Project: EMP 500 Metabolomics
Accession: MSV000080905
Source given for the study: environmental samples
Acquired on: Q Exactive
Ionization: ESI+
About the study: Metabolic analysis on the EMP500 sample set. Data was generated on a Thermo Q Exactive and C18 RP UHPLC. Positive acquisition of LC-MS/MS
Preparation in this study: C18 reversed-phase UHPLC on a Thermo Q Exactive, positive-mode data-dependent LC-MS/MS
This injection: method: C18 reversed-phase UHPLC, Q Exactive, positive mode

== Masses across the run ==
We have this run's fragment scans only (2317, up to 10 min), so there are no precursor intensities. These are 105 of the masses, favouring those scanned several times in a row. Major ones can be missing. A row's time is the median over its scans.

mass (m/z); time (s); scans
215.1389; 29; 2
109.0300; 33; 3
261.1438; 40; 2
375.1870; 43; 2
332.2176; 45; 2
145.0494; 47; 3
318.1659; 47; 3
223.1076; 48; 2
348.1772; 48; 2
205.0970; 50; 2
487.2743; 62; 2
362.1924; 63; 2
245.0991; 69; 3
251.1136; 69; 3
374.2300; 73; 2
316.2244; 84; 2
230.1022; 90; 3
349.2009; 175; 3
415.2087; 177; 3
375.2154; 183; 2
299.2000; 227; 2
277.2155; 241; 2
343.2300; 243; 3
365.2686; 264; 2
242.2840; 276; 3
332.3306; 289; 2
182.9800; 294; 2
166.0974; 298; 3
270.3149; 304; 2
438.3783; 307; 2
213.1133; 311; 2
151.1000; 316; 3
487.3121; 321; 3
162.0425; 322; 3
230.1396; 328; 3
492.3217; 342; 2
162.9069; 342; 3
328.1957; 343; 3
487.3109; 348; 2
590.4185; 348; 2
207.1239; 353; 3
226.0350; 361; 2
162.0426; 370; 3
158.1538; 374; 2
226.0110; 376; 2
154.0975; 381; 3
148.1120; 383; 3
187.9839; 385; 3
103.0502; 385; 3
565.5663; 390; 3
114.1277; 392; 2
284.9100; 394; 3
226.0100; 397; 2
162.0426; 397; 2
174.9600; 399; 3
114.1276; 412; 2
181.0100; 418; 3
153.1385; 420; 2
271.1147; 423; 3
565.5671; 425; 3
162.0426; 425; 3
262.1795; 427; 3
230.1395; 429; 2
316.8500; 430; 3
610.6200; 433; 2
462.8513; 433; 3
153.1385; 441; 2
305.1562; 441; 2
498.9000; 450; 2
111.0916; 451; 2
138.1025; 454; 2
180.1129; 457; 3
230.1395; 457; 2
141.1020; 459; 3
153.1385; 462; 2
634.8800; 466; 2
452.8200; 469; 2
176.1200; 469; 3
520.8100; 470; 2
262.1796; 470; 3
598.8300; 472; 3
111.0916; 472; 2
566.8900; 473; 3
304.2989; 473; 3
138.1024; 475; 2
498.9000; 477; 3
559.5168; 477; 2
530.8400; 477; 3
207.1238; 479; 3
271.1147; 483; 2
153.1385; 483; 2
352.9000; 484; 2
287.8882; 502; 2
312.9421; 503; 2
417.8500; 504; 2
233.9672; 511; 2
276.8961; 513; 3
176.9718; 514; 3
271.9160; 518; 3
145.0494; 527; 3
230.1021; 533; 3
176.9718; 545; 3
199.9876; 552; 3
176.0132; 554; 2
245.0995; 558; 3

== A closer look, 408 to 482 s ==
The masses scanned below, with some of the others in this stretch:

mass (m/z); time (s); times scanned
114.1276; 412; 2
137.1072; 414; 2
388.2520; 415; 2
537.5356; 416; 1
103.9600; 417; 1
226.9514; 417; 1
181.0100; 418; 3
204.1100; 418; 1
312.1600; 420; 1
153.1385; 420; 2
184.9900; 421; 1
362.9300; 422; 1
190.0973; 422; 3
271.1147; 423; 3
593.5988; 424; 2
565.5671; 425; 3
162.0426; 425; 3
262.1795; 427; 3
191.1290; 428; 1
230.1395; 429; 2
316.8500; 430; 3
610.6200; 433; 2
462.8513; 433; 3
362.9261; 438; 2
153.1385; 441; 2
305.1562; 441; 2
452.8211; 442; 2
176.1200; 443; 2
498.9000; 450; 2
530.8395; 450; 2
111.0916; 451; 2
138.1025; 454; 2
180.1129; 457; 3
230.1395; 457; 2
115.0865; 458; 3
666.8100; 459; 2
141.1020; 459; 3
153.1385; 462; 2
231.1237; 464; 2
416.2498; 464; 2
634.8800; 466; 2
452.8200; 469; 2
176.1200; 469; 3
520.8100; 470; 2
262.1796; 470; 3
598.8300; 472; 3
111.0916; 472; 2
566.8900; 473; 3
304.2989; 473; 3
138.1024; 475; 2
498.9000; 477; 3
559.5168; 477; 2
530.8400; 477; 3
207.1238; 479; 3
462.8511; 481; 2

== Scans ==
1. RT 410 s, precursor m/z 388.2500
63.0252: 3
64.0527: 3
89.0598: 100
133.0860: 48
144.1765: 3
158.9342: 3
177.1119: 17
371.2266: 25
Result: By mass alone: 133.0860 C6H13O3+, 89.0598 C4H9O2+. Often a marker: 133.0860 (polyethylene glycol unit), 89.0598 (polyethylene glycol unit); isomers are possible. Ranked ion formulas (unconfirmed): C20H38NO4S+ 0.68. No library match.

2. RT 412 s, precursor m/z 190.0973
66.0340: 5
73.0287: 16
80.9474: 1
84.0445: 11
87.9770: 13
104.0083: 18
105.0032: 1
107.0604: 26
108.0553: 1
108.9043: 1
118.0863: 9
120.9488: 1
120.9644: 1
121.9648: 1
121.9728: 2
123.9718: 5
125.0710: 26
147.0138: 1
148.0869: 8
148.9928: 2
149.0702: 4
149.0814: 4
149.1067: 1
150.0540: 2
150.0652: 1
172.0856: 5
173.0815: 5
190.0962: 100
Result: Ion formula probably C10H12N3O+.
Assigned peaks: 66.0340: C4H4N+; 84.0445: C4H6NO+; 107.0604: C6H7N2+ loss of C4H5NO; 108.0553: C5H6N3+ loss of C5H6O; 125.0710: C6H9N2O+ loss of C4H3N; 148.0869: C8H10N3+ loss of C2H2O; 149.0702: C8H9N2O+ loss of C2H3N; 150.0652: C7H8N3O+ loss of C3H4; 190.0962: precursor
Structure candidates for C10H11N3O [M+H]+, most likely first: Cc1cc(C)n2c(=O)cc(C)nc2n1 (in silico) 11%; none of these 89%

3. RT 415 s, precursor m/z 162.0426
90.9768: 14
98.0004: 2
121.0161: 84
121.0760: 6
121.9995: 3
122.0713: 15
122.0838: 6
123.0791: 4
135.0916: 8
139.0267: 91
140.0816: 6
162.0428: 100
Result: Ion formula C6H9KN3+; adduct and structure open. Another ion of the same compound would help confirm this.

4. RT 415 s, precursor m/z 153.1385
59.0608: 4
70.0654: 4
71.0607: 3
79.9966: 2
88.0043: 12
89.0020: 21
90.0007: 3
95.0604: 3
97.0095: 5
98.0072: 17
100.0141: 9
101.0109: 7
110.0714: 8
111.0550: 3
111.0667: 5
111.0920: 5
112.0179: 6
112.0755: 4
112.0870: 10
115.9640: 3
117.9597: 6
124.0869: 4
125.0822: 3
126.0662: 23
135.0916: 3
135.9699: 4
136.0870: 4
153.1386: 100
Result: Ion formula probably C9H17N2+. This scan alone may not settle the call.

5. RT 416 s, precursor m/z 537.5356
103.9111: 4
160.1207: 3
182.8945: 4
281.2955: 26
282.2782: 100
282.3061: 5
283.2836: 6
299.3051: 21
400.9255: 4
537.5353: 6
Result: Tentatively N-[2-(hexadecanoylamino)ethyl]hexadecanamide, CCCCCCCCCCCCCCCC(=O)NCCNC(=O)CCCCCCCCCCCCCCC or a related isomer (C34H68N2O2, [M+H]+).
Assigned peaks: 281.2955: C18H37N2+; 282.2782: C18H36NO+; 299.3051: C18H39N2O+; 537.5353: precursor

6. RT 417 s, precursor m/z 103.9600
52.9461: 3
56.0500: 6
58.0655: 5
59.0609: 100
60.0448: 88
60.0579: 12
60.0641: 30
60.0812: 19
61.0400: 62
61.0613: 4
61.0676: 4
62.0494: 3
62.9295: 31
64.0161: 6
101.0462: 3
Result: No formula scored well. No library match.

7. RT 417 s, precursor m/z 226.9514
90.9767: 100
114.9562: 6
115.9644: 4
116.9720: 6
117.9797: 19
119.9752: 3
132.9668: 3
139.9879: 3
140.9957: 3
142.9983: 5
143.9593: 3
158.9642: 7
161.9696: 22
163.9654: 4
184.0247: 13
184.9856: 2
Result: Likely salt cluster ion.

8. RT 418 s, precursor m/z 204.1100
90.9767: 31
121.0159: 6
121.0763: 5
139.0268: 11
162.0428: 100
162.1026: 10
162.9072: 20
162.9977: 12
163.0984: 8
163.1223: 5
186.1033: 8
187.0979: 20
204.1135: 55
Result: By mass alone: 162.1026 C9H12N3+, 121.0763 C7H9N2+. No formula scored well. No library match.

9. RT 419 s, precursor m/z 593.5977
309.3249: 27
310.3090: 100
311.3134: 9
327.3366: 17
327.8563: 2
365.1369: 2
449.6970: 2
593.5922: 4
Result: Ion formula C38H77N2O2+; adduct and structure open.

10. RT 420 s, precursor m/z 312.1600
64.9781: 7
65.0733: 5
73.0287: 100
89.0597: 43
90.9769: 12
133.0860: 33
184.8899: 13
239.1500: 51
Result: By mass alone: 133.0860 C6H13O3+, 89.0597 C4H9O2+, 73.0287 C3H5O2+. Often a marker: 133.0860 (polyethylene glycol unit), 89.0597 (polyethylene glycol unit); isomers are possible. No formula scored well. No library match.

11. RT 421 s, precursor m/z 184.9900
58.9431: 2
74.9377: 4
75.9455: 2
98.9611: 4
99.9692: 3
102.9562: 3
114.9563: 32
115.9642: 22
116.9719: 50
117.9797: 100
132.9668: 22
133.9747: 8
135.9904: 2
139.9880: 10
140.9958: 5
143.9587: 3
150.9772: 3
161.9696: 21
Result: Likely inorganic or metal-containing ion.

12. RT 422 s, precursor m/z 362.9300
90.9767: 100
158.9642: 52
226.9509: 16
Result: Likely salt cluster ion.

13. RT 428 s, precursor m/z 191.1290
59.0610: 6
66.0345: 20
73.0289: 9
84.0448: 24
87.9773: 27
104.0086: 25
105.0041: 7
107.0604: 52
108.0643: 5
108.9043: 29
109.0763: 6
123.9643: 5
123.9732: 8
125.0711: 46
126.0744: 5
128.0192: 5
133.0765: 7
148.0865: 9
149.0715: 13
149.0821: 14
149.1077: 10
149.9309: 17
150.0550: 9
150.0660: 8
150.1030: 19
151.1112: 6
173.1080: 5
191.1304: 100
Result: Ion formula C10H15N4+; adduct and structure open. Another ion of the same compound would help confirm this.

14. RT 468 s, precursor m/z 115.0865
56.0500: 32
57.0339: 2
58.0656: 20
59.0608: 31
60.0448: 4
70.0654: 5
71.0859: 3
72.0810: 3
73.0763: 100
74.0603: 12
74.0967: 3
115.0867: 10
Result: C5H11N2O+; most likely C5H10N2O as [M+H]+. No structure assigned.
Assigned peaks: 56.0500: C3H6N+ loss of C2H5NO; 58.0656: C3H8N+ loss of C2H3NO; 59.0608: C2H7N2+ loss of C3H4O; 60.0448: C2H6NO+ loss of C3H5N; 70.0654: C4H8N+ loss of CH3NO; 73.0763: C3H9N2+ loss of C2H2O; 74.0603: C3H8NO+ loss of C2H3N; 115.0867: precursor
Structure candidates for C5H10N2O [M+H]+, most likely first: N-(1-aminopropylidene)acetamide, CCC(N)=NC(C)=O 10%; N-ethanimidoyl-N-methylacetamide, CC(=N)N(C)C(C)=O 5%; none of these 85%

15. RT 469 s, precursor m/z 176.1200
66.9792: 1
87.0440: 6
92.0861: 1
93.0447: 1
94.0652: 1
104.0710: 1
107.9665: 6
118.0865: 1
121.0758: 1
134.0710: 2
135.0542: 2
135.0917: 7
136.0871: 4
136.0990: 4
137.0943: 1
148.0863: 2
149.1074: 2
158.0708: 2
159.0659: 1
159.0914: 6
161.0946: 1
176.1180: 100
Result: Ion formula probably C10H14N3+.
Assigned peaks: 93.0447: C5H5N2+ loss of C5H9N; 94.0652: C6H8N+ loss of C4H6N2; 121.0758: C7H9N2+ loss of C3H5N; 134.0710: C7H8N3+ loss of C3H6; 135.0917: C8H11N2+ loss of C2H3N; 136.0871: C7H10N3+ loss of C3H4; 136.0990: C8H12N2+•; 148.0863: C8H10N3+ loss of C2H4; 149.1074: C9H13N2+ loss of HCN; 159.0914: C10H11N2+ loss of NH3; 176.1180: precursor

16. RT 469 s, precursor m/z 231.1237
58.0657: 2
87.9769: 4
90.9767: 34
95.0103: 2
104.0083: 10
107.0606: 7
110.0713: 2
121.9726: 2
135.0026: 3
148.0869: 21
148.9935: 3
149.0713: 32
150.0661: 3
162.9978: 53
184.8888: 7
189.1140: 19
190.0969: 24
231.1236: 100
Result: Ion formula C12H15N4O+; adduct and structure open. This scan alone may not settle the call.

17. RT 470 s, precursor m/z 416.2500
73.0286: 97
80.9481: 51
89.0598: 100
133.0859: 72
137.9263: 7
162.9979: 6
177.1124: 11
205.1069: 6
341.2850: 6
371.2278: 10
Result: C17H38NO10+; most likely C17H34O10 as [M+NH4]+. No structure assigned.
Assigned peaks: 73.0286: C3H5O2+; 89.0598: C4H9O2+; 133.0859: C6H13O3+; 177.1124: C8H17O4+; 205.1069: C9H17O5+; 371.2278: C16H35O9+ loss of CH3NO
Structure candidates for C17H34O10 [M+NH4]+, most likely first: O=COCCOCCOCCOCCOCCOCCOCCOCCO (in silico) 21%; none of these 79%

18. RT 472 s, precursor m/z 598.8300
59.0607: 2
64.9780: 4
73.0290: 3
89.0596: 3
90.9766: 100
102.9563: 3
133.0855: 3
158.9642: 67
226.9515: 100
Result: Likely inorganic or metal-containing ion.

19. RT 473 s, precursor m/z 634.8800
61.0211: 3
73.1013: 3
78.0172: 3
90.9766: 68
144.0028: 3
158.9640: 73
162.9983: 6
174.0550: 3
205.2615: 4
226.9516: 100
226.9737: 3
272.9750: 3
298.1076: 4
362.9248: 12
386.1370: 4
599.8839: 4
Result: Likely salt cluster ion.

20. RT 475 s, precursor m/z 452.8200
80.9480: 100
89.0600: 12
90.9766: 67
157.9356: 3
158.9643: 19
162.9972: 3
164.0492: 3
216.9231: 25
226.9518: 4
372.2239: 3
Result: Likely inorganic or metal-containing ion.

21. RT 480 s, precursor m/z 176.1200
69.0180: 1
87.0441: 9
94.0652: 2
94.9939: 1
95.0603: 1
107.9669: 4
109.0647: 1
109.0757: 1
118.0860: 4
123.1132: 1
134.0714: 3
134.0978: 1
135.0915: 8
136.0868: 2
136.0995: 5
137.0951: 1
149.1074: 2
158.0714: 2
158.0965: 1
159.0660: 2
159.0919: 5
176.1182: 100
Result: Ion formula probably C10H14N3+.

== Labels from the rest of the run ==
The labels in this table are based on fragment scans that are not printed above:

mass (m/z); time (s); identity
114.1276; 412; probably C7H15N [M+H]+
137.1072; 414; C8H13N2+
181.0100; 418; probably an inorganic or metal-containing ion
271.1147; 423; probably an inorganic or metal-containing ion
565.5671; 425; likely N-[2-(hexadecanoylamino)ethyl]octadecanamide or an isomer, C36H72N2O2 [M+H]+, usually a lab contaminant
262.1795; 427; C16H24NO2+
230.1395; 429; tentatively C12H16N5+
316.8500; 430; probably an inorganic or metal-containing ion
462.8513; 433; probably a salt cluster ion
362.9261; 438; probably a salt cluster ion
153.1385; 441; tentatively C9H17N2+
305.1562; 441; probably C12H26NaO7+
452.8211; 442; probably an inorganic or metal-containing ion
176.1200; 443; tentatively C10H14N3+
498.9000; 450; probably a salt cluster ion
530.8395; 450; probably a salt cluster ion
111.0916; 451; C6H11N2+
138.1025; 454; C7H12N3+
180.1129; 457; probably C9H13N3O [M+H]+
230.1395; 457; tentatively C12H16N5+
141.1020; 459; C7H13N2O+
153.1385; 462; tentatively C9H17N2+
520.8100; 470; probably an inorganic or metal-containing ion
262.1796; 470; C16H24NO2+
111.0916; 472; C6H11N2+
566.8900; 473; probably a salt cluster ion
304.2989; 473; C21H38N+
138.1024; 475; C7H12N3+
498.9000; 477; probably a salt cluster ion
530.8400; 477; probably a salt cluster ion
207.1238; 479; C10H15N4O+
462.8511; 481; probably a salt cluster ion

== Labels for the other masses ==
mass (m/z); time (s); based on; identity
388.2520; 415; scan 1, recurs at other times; unlabelled (perhaps background, or a peak's tail)
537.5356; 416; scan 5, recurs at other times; tentatively N-[2-(hexadecanoylamino)ethyl]hexadecanamide or an isomer, C34H68N2O2 [M+H]+, usually a lab contaminant (perhaps background, or a peak's tail)
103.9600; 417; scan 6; unlabelled
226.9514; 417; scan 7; probably a salt cluster ion
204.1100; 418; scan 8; unlabelled
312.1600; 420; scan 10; unlabelled
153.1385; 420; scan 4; tentatively C9H17N2+
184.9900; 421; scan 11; probably an inorganic or metal-containing ion
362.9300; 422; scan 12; probably a salt cluster ion
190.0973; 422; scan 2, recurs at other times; tentatively C10H12N3O+ (perhaps background, or a peak's tail)
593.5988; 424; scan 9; probably C38H77N2O2+
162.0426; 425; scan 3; probably C6H9KN3+
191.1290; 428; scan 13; probably C10H15N4+
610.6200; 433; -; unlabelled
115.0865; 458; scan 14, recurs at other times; probably C5H10N2O [M+H]+ (perhaps background, or a peak's tail)
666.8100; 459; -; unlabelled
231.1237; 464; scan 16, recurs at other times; probably C12H15N4O+ (perhaps background, or a peak's tail)
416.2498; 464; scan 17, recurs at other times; probably C17H34O10 [M+NH4]+ (perhaps background, or a peak's tail)
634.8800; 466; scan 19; probably a salt cluster ion
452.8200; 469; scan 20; probably an inorganic or metal-containing ion
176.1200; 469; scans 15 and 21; tentatively C10H14N3+
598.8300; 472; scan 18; probably an inorganic or metal-containing ion
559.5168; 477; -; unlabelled